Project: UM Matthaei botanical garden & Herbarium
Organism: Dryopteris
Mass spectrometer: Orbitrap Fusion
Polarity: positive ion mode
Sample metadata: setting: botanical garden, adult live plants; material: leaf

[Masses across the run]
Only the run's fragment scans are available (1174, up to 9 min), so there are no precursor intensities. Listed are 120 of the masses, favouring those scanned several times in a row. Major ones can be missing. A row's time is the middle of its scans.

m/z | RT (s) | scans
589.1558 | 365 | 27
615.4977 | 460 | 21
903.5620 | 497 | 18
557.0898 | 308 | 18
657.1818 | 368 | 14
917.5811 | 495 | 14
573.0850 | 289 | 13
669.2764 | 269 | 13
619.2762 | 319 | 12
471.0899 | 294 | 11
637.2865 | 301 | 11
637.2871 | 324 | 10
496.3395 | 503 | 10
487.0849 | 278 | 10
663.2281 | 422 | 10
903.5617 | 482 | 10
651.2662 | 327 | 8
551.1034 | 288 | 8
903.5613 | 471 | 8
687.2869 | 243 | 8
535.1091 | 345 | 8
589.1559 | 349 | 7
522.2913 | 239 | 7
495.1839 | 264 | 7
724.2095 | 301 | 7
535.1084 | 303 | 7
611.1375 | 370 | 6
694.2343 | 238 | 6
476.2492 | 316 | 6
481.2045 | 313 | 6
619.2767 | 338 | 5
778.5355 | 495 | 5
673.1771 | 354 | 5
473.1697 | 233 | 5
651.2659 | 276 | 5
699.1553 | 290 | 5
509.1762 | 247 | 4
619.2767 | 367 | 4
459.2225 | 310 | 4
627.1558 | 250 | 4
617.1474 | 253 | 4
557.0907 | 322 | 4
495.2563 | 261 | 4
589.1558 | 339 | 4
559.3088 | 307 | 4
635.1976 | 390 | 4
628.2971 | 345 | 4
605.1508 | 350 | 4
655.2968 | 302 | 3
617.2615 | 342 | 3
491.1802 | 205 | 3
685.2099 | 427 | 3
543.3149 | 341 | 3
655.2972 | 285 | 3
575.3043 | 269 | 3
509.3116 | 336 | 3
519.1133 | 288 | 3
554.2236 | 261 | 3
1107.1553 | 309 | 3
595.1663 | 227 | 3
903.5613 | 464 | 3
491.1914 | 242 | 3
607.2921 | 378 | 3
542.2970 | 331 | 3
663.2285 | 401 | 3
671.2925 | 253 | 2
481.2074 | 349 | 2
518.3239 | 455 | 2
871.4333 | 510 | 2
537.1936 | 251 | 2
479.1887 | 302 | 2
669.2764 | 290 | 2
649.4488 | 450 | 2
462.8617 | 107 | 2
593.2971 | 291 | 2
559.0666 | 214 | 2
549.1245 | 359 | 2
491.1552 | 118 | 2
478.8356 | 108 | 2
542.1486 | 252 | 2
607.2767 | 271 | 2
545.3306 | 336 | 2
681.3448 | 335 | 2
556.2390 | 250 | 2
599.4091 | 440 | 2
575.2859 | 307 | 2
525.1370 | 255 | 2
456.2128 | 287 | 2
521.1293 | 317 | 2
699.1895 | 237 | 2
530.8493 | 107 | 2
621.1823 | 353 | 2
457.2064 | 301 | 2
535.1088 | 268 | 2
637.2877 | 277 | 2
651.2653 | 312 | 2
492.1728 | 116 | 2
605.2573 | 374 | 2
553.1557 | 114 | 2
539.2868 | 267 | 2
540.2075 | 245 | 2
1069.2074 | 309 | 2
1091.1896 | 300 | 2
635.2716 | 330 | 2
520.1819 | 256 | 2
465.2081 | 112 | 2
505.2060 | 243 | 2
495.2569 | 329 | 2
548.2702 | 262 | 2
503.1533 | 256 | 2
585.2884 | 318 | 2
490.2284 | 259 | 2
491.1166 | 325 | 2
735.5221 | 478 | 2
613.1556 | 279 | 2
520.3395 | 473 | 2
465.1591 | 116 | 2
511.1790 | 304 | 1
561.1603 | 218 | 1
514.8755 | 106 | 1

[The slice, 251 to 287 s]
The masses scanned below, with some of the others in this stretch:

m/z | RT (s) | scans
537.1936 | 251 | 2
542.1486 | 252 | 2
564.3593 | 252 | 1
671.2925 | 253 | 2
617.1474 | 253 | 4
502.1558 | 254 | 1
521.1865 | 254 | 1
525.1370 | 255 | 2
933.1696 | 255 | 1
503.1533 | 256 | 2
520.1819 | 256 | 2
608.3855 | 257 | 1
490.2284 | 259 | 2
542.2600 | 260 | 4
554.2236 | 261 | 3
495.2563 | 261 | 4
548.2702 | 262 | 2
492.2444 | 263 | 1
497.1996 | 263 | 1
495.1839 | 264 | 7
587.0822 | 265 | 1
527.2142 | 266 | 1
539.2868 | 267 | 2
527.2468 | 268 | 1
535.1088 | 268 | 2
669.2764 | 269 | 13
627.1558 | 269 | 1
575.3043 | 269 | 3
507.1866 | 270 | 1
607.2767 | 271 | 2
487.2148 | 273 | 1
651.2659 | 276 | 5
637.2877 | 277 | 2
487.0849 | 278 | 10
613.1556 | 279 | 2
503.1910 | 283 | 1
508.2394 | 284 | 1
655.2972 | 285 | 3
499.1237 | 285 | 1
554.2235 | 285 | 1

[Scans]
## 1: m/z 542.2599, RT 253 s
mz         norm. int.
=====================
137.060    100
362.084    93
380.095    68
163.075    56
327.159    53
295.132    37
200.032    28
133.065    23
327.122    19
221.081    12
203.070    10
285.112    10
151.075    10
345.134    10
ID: Tentatively Secoisolariciresinol monoglucoside, COc1cc(CC(CO)C(COC2OC(CO)C(O)C(O)C2O)Cc2ccc(O)c(OC)c2)ccc1O or a related isomer (C26H36O11, [M+NH4]+). Likely class: Lignan glycosides.
Possible structures for C26H36O11 [M+NH4]+ (probability):
Secoisolariciresinol monoglucoside, COc1cc(CC(CO)C(COC2OC(CO)C(O)C(O)C2O)Cc2ccc(O)c(OC)c2)ccc1O: 0.41
COc1cc(CC(CO)C(CO)Cc2ccc(OC3OC(CO)C(O)C(O)C3O)c(OC)c2)ccc1O: 0.11
other: 0.48
Assigned peaks:
133.065 C9H9O+
137.060 C8H9O2+
151.075 C9H11O2+
163.075 C10H11O2+
200.032 C8H8O6+•
203.070 C12H11O3+
221.081 C12H13O4+
285.112 C17H17O4+
295.132 C19H19O3+
362.084 C14H18O11+•

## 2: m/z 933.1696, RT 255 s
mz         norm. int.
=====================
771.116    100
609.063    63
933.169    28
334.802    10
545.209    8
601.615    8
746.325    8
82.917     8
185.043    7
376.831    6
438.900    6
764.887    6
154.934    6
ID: Best ion formula, uncertain: C42H38NaO23+.
Possible structures for C42H38O23 [M+Na]+ (probability):
O=c1c(OC2OC(CO)C(O)C(O)C2O)c(-c2ccc(O)c(Oc3cc(-c4oc5cc(O)cc(O)c5c(=O)c4OC4OC(CO)C(O)C(O)C4O)ccc3O)c2)oc2cc(O)cc(O)c12: 0.13
other: 0.87
Assigned peaks:
185.043 C6H10NaO5+
609.063 C30H18NaO13+
771.116 C36H28NaO18+ loss of C6H10O5
933.169 C42H38NaO23+ precursor

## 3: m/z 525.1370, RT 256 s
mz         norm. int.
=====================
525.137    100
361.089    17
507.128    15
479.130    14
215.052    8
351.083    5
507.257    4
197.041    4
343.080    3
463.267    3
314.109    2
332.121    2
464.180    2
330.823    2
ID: Likely formula C25H26O11 ([M+Na]+, ion C25H26NaO11+). Likely class: Organooxygen compounds.
Assigned peaks:
215.052 C7H12NaO6+
343.080 C16H16NaO7+ loss of C9H10O4
351.083 C18H16NaO6+ loss of C7H10O5
361.089 C16H18NaO8+ loss of C9H8O3
479.130 C24H24NaO9+ loss of CH2O2
507.128 C25H24NaO10+ loss of H2O
525.137 C25H26NaO11+ precursor

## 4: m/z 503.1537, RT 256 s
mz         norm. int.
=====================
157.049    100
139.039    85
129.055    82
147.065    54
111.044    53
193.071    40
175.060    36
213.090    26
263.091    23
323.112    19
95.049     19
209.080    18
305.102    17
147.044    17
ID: Comes out with scan 3, and the two masses fit one molecule, C25H26O11, as [M+Na]+ there and [M+H]+ here. That would make the ion C25H27O11+.
Assigned peaks:
95.049 C6H7O+
111.044 C6H7O2+
129.055 C6H9O3+
139.039 C7H7O3+
147.044 C9H7O2+
147.065 C6H11O4+
157.049 C7H9O4+
175.060 C7H11O5+
193.071 C7H13O6+
209.080 C11H13O4+
213.090 C14H13O2+
263.091 C14H15O5+
305.102 C16H17O6+ loss of C9H10O5
323.112 C16H19O7+ loss of C9H8O4

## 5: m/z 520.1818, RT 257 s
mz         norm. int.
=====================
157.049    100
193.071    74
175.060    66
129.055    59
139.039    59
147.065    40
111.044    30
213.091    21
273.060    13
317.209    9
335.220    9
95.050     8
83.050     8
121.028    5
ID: Appears at about the same time as scan 3, and together they fit one molecule, C25H26O11, as [M+Na]+ there and [M+NH4]+ here. The ion is then C25H30NO11+.
Assigned peaks:
83.050 C5H7O+
95.050 C6H7O+
111.044 C6H7O2+
121.028 C7H5O2+
129.055 C6H9O3+
139.039 C7H7O3+
147.065 C6H11O4+
157.049 C7H9O4+
175.060 C7H11O5+
193.071 C7H13O6+
213.091 C14H13O2+
273.060 C11H13O8+

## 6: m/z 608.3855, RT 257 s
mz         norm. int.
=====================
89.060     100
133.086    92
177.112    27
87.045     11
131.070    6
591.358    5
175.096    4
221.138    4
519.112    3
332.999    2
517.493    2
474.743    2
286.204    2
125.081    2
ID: C26H54O14, [M+NH4]+: HO-PEG13-OH or an isomer (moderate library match). C(COCCO)OCCOCCOCCOCCOCCOCCOCCOCCOCCOCCOCCO.
Assigned peaks:
87.045 C4H7O2+
89.060 C4H9O2+
133.086 C6H13O3+
177.112 C8H17O4+
221.138 C10H21O5+

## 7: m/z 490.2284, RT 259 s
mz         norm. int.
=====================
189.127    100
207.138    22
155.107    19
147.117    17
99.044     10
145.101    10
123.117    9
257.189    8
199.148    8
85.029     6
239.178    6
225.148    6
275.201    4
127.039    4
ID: Likely formula C22H32O11 ([M+NH4]+, ion C22H36NO11+).
Assigned peaks:
85.029 C4H5O2+
99.044 C5H7O2+
123.117 C9H15+
145.101 C11H13+
147.117 C11H15+
155.107 C9H15O2+
189.127 C13H17O+
199.148 C15H19+
207.138 C13H19O2+
225.148 C13H21O3+
239.178 C18H23+
257.189 C18H25O+

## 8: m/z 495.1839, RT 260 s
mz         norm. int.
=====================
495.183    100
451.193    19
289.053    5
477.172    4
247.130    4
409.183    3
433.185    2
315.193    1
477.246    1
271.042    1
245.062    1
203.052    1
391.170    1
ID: Comes out with scan 7, and together they fit one molecule, C22H32O11, as [M+NH4]+ there and [M+Na]+ here. The ion is then C22H32NaO11+.
Assigned peaks:
247.130 C13H20NaO3+
289.053 C9H14NaO9+
315.193 C18H28NaO3+ loss of C4H4O8
409.183 C19H30NaO8+ loss of C3H2O3
433.185 C21H30NaO8+ loss of CH2O3
451.193 C21H32NaO9+ loss of CO2
477.172 C22H30NaO10+ loss of H2O
495.183 C22H32NaO11+ precursor

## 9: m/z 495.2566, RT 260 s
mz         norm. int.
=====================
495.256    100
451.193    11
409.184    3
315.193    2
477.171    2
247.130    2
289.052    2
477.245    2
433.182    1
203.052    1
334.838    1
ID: Likely formula C24H40O9 ([M+Na]+, ion C24H40NaO9+).
Assigned peaks:
203.052 C6H12NaO6+
247.130 C13H20NaO3+
289.052 C9H14NaO9+
315.193 C18H28NaO3+ loss of C6H12O6
451.193 C21H32NaO9+ loss of C3H8
477.245 C24H38NaO8+ loss of H2O
495.256 C24H40NaO9+ precursor

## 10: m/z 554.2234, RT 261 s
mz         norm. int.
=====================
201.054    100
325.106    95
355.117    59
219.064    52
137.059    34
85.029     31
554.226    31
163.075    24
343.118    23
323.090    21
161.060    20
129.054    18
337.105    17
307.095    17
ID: Likely formula C26H32O12 ([M+NH4]+, ion C26H36NO12+).
Assigned peaks:
85.029 C4H5O2+
129.054 C6H9O3+
137.059 C8H9O2+
161.060 C10H9O2+
163.075 C10H11O2+
201.054 C12H9O3+
219.064 C12H11O4+
343.118 C19H19O6+
554.226 C26H36NO12+ precursor

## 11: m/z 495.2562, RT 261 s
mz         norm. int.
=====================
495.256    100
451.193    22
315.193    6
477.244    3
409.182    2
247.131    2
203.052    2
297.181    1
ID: Likely formula C24H40O9 ([M+Na]+, ion C24H40NaO9+). This scan alone may not settle the call.
Assigned peaks:
203.052 C6H12NaO6+
247.131 C13H20NaO3+
315.193 C18H28NaO3+ loss of C6H12O6
409.182 C19H30NaO8+ loss of C5H10O
451.193 C21H32NaO9+ loss of C3H8
477.244 C24H38NaO8+ loss of H2O
495.256 C24H40NaO9+ precursor

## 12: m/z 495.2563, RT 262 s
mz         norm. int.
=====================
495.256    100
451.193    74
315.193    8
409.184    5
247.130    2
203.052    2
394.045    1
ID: Likely formula C24H40O9 ([M+Na]+, ion C24H40NaO9+). This scan alone may not settle the call.
Assigned peaks:
315.193 C18H28NaO3+ loss of C6H12O6
451.193 C21H32NaO9+ loss of C3H8
495.256 C24H40NaO9+ precursor

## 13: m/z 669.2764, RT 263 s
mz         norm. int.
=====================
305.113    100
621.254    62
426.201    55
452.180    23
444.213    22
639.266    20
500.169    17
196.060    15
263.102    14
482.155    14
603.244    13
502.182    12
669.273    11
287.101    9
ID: Mass differences fit CH2O to 639.266. Ranked ion formulas (unconfirmed): C33H41N4O11+ 0.15.

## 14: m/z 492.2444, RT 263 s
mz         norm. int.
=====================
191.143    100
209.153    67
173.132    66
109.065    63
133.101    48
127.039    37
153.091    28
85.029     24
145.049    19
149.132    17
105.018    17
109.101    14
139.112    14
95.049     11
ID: Likely formula C22H34O11 ([M+NH4]+, ion C22H38NO11+).
Assigned peaks:
85.029 C4H5O2+
95.049 C6H7O+
105.018 C3H5O4+
109.065 C7H9O+
109.101 C8H13+
127.039 C6H7O3+
133.101 C10H13+
139.112 C9H15O+
145.049 C6H9O4+
149.132 C11H17+
153.091 C9H13O2+
173.132 C13H17+
191.143 C13H19O+
209.153 C13H21O2+

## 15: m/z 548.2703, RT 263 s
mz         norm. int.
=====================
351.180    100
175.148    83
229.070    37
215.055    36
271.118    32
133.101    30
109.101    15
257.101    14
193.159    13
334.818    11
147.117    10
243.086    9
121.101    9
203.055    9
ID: Likely formula C25H38O12 ([M+NH4]+, ion C25H42NO12+).
Assigned peaks:
109.101 C8H13+
121.101 C9H13+
133.101 C10H13+
147.117 C11H15+
175.148 C13H19+
193.159 C13H21O+
203.055 C8H11O6+
215.055 C9H11O6+
229.070 C10H13O6+
243.086 C11H15O6+
257.101 C12H17O6+
271.118 C13H19O6+
351.180 C19H27O6+ loss of C6H15NO6

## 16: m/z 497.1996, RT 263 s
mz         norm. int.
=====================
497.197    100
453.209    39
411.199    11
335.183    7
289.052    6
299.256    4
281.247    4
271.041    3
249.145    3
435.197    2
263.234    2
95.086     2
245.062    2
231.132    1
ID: Elutes with scan 14, and together they fit one molecule, C22H34O11, as [M+NH4]+ there and [M+Na]+ here. That would make the ion C22H34NaO11+.
Assigned peaks:
95.086 C7H11+
249.145 C13H22NaO3+
281.247 C18H33O2+
335.183 C17H28NaO5+ loss of C5H6O6
411.199 C19H32NaO8+ loss of C3H2O3
435.197 C21H32NaO8+ loss of CH2O3
453.209 C21H34NaO9+ loss of CO2
497.197 C22H34NaO11+ precursor

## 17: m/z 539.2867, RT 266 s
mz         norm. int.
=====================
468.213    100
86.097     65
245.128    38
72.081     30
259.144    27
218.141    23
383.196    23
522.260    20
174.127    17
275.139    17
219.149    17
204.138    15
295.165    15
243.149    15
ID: Likely formula C29H38N4O6 ([M+H]+, ion C29H39N4O6+).
Possible structures for C29H38N4O6 [M+H]+ (probability):
CCC(C)C1NC(=O)C(NC(=O)C(N)C(C)C)C(c2ccccc2)Oc2ccc(cc2)CC(C(=O)O)NC1=O (in silico): 0.10
CC(C)CC1NC(=O)C(NC(=O)C(N)C(C)C)C(c2ccccc2)Oc2ccc(cc2)CC(C(=O)O)NC1=O (in silico): 0.03
other: 0.87
Assigned peaks:
72.081 C4H10N+
86.097 C5H12N+
174.127 C12H16N+
204.138 C13H18NO+
218.141 C13H18N2O+•
219.149 C13H19N2O+
243.149 C15H19N2O+
245.128 C14H17N2O2+
259.144 C15H19N2O2+
275.139 C15H19N2O3+
295.165 C15H23N2O4+
383.196 C22H27N2O4+ loss of C7H12N2O2
468.213 C25H30N3O6+ loss of C4H9N
522.260 C29H36N3O6+ loss of NH3

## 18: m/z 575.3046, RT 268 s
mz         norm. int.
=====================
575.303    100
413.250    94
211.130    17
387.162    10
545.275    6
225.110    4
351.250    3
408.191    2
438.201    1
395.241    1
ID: Likely formula C26H48O12 ([M+Na]+, ion C26H48NaO12+). Likely class: Fatty Acyls.
Assigned peaks:
211.130 C10H20NaO3+
225.110 C10H18NaO4+
387.162 C16H28NaO9+ loss of C10H20O3
413.250 C20H38NaO7+ loss of C6H10O5
575.303 C26H48NaO12+ precursor

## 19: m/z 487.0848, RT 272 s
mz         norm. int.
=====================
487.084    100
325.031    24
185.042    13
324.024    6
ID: Tentatively Hyperoside, O=c1c(OC2OC(CO)C(O)C(O)C2O)c(-c2ccc(O)c(O)c2)oc2cc(O)cc(O)c12 or a related isomer (C21H20O12, [M+Na]+). Likely class: Flavonoids.
Assigned peaks:
185.042 C6H10NaO5+
324.024 C15H9NaO7+•
325.031 C15H10NaO7+ loss of C6H10O5
487.084 C21H20NaO12+ precursor

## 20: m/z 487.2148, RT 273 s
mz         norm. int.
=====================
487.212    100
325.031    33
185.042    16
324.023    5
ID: Best ion formula, uncertain: C21H36NaO11+. This scan alone may not settle the call.

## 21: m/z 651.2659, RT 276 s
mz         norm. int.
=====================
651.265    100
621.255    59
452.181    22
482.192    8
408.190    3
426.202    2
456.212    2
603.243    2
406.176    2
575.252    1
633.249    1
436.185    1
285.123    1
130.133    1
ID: Best ion formula, uncertain: C33H39N4O10+. This scan alone may not settle the call.
Assigned peaks:
408.190 C23H26N3O4+
452.181 C24H26N3O6+ loss of C9H13NO4
482.192 C25H28N3O7+ loss of C8H11NO3
621.255 C32H37N4O9+ loss of CH2O
651.265 C33H39N4O10+ precursor

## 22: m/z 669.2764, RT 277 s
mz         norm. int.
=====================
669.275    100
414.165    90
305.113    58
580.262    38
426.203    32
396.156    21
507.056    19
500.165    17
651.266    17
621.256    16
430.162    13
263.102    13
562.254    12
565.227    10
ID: Best ion formula, uncertain: C32H45O15+. This scan alone may not settle the call.
Assigned peaks:
396.156 C23H24O6+•
414.165 C23H26O7+•
426.203 C25H30O6+•
430.162 C23H26O8+•
565.227 C28H37O12+ loss of C4H8O3
621.256 C31H41O13+ loss of CH4O2
651.266 C32H43O14+ loss of H2O
669.275 C32H45O15+ precursor

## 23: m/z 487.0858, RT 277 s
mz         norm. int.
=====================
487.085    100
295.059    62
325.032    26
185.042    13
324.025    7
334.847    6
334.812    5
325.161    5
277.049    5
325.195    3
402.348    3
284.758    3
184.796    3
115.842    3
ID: [M+Na]+ of C21H20O12; probably Hyperoside, O=c1c(OC2OC(CO)C(O)C(O)C2O)c(-c2ccc(O)c(O)c2)oc2cc(O)cc(O)c12 or a near isomer. Likely class: Flavonoids.
Possible structures for C21H20O12 [M+Na]+ (probability):
Hyperoside, O=c1c(OC2OC(CO)C(O)C(O)C2O)c(-c2ccc(O)c(O)c2)oc2cc(O)cc(O)c12: 0.16
Isoquercitroside, O=c1c(OC2OC(C(O)CO)C(O)C2O)c(-c2ccc(O)c(O)c2)oc2cc(O)cc(O)c12: 0.08
O=c1c(OC2OC(CO)C(O)C(O)C2O)c(-c2ccc(O)cc2)oc2cc(O)c(O)c(O)c12: 0.03
other: 0.73
Assigned peaks:
185.042 C6H10NaO5+
277.049 C17H9O4+
295.059 C17H11O5+ loss of C4H9NaO7
324.025 C15H9NaO7+•
325.032 C15H10NaO7+ loss of C6H10O5
487.085 C21H20NaO12+ precursor

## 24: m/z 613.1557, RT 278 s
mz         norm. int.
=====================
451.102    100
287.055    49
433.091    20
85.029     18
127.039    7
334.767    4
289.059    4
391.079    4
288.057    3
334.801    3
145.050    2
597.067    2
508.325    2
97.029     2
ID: Likely formula C30H28O14 ([M+H]+, ion C30H29O14+).
Assigned peaks:
85.029 C4H5O2+
127.039 C6H7O3+
287.055 C15H11O6+
433.091 C24H17O8+ loss of C6H12O6
451.102 C24H19O9+ loss of C6H10O5

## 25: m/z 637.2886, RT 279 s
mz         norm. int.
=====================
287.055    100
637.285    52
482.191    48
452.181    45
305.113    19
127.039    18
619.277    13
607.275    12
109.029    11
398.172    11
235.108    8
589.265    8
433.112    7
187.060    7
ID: Mass differences fit H2O to 619.277. Low-mass fragments fit 109.029 C6H5O2+.

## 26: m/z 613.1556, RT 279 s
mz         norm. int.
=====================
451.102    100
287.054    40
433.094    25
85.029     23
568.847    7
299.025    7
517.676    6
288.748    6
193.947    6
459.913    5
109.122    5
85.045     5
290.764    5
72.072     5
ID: Mass differences fit C6H10O5 to 451.102, C6H12O6 to 433.094. Low-mass fragments fit 85.029 C4H5O2+.

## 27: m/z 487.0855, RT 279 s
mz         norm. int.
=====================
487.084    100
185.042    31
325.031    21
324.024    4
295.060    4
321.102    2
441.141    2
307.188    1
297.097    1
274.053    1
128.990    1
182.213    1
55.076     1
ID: Tentatively Hyperoside, O=c1c(OC2OC(CO)C(O)C(O)C2O)c(-c2ccc(O)c(O)c2)oc2cc(O)cc(O)c12 or a related isomer (C21H20O12, [M+Na]+). Likely class: Flavonoids.
Assigned peaks:
185.042 C6H10NaO5+
295.060 C17H11O5+ loss of C4H9NaO7
324.024 C15H9NaO7+•
325.031 C15H10NaO7+ loss of C6H10O5
487.084 C21H20NaO12+ precursor

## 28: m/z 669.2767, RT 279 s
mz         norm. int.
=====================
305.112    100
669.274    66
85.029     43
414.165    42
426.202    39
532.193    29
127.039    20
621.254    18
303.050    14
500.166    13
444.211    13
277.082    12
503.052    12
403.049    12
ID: Best ion formula, uncertain: C32H45O15+. This scan alone may not settle the call.
Assigned peaks:
85.029 C4H5O2+
127.039 C6H7O3+
303.050 C15H11O7+
403.049 C15H15O13+
426.202 C25H30O6+•
532.193 C27H32O11+•
621.254 C31H41O13+ loss of CH4O2
669.274 C32H45O15+ precursor

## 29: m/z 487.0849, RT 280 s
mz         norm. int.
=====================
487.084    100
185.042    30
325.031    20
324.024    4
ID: Tentatively Hyperoside, O=c1c(OC2OC(CO)C(O)C(O)C2O)c(-c2ccc(O)c(O)c2)oc2cc(O)cc(O)c12 or a related isomer (C21H20O12, [M+Na]+). Likely class: Flavonoids.
Assigned peaks:
185.042 C6H10NaO5+
324.024 C15H9NaO7+•
325.031 C15H10NaO7+ loss of C6H10O5
487.084 C21H20NaO12+ precursor

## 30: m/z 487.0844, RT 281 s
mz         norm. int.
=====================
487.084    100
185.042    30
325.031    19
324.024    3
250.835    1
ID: Tentatively Hyperoside, O=c1c(OC2OC(CO)C(O)C(O)C2O)c(-c2ccc(O)c(O)c2)oc2cc(O)cc(O)c12 or a related isomer (C21H20O12, [M+Na]+). Likely class: Flavonoids.
Assigned peaks:
185.042 C6H10NaO5+
324.024 C15H9NaO7+•
325.031 C15H10NaO7+ loss of C6H10O5
487.084 C21H20NaO12+ precursor

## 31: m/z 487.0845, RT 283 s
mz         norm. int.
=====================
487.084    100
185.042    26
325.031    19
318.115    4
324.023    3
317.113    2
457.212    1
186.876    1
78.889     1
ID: Tentatively Hyperoside, O=c1c(OC2OC(CO)C(O)C(O)C2O)c(-c2ccc(O)c(O)c2)oc2cc(O)cc(O)c12 or a related isomer (C21H20O12, [M+Na]+). Likely class: Flavonoids.
Assigned peaks:
185.042 C6H10NaO5+
325.031 C15H10NaO7+ loss of C6H10O5
487.084 C21H20NaO12+ precursor

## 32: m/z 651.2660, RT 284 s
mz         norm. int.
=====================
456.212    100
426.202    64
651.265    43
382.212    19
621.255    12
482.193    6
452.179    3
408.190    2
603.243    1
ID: Best ion formula, uncertain: C33H39N4O10+. This scan alone may not settle the call.
Assigned peaks:
382.212 C22H28N3O3+
426.202 C23H28N3O5+
456.212 C24H30N3O6+ loss of C9H9NO4
482.193 C25H28N3O7+ loss of C8H11NO3
621.255 C32H37N4O9+ loss of CH2O
651.265 C33H39N4O10+ precursor

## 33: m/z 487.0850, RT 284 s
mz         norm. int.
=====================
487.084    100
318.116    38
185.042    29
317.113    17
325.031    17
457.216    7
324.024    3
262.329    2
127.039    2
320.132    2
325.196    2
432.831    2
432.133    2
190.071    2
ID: Ion formula C21H20NaO12+; adduct and structure open.

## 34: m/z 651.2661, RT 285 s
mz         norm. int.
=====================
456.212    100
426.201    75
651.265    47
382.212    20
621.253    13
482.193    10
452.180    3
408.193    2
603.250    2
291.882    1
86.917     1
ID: Best ion formula, uncertain: C33H39N4O10+. This scan alone may not settle the call.
Assigned peaks:
382.212 C22H28N3O3+
426.201 C23H28N3O5+
456.212 C24H30N3O6+ loss of C9H9NO4
482.193 C25H28N3O7+ loss of C8H11NO3
621.253 C32H37N4O9+ loss of CH2O
651.265 C33H39N4O10+ precursor

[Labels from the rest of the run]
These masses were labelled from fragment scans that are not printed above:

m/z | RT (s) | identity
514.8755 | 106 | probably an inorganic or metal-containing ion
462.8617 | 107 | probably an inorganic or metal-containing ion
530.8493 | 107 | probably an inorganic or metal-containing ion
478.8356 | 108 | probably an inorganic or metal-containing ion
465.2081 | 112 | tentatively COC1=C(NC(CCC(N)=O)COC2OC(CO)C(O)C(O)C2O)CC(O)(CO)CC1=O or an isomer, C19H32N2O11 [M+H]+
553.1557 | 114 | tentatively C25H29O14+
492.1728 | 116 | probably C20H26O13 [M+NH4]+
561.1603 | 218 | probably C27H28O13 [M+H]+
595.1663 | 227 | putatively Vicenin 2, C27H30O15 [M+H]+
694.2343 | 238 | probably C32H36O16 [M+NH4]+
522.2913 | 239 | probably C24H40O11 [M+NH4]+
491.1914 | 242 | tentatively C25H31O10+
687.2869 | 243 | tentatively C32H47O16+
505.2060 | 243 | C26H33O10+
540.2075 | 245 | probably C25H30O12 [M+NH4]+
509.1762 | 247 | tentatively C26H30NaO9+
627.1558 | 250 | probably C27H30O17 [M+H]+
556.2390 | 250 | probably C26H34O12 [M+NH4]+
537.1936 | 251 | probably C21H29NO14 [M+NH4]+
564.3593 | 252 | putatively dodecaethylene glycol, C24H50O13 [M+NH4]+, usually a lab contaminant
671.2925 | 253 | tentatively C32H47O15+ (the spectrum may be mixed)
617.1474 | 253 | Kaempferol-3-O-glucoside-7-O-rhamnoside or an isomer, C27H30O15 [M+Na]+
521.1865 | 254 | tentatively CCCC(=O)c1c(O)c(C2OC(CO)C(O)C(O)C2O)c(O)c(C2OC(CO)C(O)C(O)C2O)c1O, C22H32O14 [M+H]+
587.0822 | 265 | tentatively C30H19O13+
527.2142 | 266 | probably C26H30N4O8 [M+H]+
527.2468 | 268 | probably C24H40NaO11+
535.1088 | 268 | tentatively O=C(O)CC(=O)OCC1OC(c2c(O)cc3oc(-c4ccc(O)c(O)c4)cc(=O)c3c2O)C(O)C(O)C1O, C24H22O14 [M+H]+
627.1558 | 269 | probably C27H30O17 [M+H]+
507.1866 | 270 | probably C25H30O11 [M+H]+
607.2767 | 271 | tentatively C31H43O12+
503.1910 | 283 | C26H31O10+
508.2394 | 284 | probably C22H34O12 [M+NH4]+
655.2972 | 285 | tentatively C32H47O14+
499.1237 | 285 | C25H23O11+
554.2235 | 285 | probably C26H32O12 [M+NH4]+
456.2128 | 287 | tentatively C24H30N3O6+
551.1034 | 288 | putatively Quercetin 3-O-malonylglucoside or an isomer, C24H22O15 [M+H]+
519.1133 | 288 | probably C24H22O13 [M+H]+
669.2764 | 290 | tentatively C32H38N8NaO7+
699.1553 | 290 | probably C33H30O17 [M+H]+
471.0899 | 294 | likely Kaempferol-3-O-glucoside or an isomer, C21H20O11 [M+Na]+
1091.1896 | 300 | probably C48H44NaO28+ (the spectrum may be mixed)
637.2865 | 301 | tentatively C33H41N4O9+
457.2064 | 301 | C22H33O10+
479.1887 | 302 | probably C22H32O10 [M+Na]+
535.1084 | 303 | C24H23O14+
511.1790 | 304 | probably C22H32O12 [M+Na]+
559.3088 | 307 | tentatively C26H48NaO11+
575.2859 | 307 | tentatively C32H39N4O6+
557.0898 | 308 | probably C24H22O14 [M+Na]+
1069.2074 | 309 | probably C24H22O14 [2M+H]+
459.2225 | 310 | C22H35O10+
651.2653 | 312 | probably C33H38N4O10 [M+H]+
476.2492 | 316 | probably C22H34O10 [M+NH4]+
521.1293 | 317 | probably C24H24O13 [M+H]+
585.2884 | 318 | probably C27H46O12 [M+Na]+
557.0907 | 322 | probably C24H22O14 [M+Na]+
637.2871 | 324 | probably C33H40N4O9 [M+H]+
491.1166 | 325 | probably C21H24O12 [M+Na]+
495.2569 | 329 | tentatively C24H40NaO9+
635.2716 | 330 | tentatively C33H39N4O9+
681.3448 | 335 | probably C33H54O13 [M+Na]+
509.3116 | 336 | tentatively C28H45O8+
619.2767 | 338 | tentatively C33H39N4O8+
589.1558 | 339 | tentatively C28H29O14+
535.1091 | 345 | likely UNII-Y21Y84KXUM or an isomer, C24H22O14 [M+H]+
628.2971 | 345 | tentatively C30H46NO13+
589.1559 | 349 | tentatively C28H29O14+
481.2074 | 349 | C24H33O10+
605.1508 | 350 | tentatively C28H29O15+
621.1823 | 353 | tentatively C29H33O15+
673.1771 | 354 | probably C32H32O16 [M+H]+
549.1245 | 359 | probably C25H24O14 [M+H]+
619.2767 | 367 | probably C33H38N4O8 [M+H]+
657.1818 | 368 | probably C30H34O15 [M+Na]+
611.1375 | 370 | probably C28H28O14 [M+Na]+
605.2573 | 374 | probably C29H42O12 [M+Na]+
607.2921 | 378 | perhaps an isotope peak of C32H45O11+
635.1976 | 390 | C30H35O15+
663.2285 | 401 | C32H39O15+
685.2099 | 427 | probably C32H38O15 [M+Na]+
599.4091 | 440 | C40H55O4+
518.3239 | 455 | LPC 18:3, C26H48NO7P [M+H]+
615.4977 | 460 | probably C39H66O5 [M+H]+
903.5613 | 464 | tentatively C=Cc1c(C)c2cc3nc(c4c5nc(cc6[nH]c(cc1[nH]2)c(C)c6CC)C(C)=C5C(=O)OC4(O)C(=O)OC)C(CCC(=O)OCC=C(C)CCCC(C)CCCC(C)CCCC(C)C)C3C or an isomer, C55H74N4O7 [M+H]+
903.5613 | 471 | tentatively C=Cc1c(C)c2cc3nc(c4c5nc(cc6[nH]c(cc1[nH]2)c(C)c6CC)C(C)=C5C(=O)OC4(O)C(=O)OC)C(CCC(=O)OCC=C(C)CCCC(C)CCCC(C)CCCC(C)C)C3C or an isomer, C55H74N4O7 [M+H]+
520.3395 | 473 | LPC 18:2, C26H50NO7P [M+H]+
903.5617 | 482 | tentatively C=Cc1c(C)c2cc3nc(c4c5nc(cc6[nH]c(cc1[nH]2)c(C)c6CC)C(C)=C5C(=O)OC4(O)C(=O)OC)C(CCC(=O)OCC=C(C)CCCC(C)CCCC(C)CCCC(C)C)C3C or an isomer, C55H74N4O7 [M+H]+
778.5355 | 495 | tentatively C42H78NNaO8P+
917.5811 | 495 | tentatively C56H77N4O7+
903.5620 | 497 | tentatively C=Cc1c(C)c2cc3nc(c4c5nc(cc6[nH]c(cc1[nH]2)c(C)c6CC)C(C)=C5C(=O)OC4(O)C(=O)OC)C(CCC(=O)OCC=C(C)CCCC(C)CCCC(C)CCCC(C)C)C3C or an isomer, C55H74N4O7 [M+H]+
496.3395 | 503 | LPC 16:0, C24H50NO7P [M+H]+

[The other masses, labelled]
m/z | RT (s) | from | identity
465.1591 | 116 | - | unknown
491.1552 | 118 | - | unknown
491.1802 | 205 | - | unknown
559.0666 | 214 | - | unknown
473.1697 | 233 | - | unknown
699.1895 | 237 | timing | probably [M+Na]+ of the molecule that gives 694.2343 (C32H36O16)
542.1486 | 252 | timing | probably [M+Na]+ of the molecule that gives 537.1936 (C21H29NO14)
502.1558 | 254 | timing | probably [M+H-H2O]+ of the molecule that gives 537.1936 (C21H29NO14)
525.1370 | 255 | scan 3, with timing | probably [M+Na]+ of the molecule that gives 503.1533 (C25H26O11)
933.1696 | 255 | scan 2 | tentatively C42H38NaO23+
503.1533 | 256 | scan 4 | probably C25H26O11 [M+H]+
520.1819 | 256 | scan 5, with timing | probably [M+NH4]+ of the molecule that gives 503.1533 (C25H26O11)
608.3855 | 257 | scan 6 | tentatively HO-PEG13-OH or an isomer, C26H54O14 [M+NH4]+, usually a lab contaminant
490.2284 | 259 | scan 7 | probably C22H32O11 [M+NH4]+
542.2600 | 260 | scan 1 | tentatively Secoisolariciresinol monoglucoside or an isomer, C26H36O11 [M+NH4]+
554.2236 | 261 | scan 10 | probably C26H32O12 [M+NH4]+
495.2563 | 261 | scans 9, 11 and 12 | probably C24H40O9 [M+Na]+
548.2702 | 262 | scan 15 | probably C25H38O12 [M+NH4]+
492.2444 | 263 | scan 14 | probably C22H34O11 [M+NH4]+
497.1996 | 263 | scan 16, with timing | probably [M+Na]+ of the molecule that gives 492.2444 (C22H34O11)
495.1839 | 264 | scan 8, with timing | probably [M+Na]+ of the molecule that gives 490.2284 (C22H32O11)
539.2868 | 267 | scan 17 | probably C29H38N4O6 [M+H]+
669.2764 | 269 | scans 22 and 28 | tentatively C32H45O15+
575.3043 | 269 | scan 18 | probably C26H48O12 [M+Na]+
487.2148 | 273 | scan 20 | tentatively C21H36NaO11+
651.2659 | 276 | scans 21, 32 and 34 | tentatively C33H39N4O10+
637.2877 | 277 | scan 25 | unknown
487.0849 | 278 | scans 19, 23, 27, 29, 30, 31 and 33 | likely Hyperoside or an isomer, C21H20O12 [M+Na]+
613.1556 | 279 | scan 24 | probably C30H28O14 [M+H]+
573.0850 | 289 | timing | probably [M+Na]+ of the molecule that gives 551.1034 (putatively Quercetin 3-O-malonylglucoside or an isomer)
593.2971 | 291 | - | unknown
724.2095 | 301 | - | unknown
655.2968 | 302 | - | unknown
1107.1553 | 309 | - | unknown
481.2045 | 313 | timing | probably [M+Na]+ of the molecule that gives 476.2492 (C22H34O10)
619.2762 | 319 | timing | probably [M+H-H2O]+ of the molecule that gives 637.2871 (C33H40N4O9)
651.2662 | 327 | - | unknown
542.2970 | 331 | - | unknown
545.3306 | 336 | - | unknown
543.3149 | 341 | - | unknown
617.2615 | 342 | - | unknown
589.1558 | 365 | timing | probably [M+H]+ of the molecule that gives 611.1375 (C28H28O14)
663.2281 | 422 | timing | probably [M+H]+ of the molecule that gives 685.2099 (C32H38O15)
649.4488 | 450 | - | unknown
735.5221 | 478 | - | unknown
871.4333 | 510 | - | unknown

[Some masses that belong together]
- At 238 s, 2 masses probably come from one molecule, C32H36O16: 694.2343 [M+NH4]+ and 699.1895 [M+Na]+.
- At 251 s, 3 masses probably come from one molecule, C21H29NO14: 537.1936 [M+NH4]+, 542.1486 [M+Na]+ and 502.1558 [M+H-H2O]+.
- At 256 s, 3 masses probably come from one molecule, C25H26O11: 503.1533 [M+H]+, 525.1370 [M+Na]+ and 520.1819 [M+NH4]+.
- At 259 s, 2 masses probably come from one molecule, C22H32O11: 490.2284 [M+NH4]+ and 495.1839 [M+Na]+.
- At 263 s, 2 masses probably come from one molecule, C22H34O11: 492.2444 [M+NH4]+ and 497.1996 [M+Na]+.
- At 288 s, 2 masses probably come from one molecule, putatively Quercetin 3-O-malonylglucoside or an isomer (C24H22O15): 551.1034 [M+H]+ and 573.0850 [M+Na]+.
- At 316 s, 2 masses probably come from one molecule, C22H34O10: 476.2492 [M+NH4]+ and 481.2045 [M+Na]+.
- At 324 s, 2 masses probably come from one molecule, C33H40N4O9: 637.2871 [M+H]+ and 619.2762 [M+H-H2O]+.
- At 370 s, 2 masses probably come from one molecule, C28H28O14: 611.1375 [M+Na]+ and 589.1558 [M+H]+.
- At 427 s, 2 masses probably come from one molecule, C32H38O15: 685.2099 [M+Na]+ and 663.2281 [M+H]+.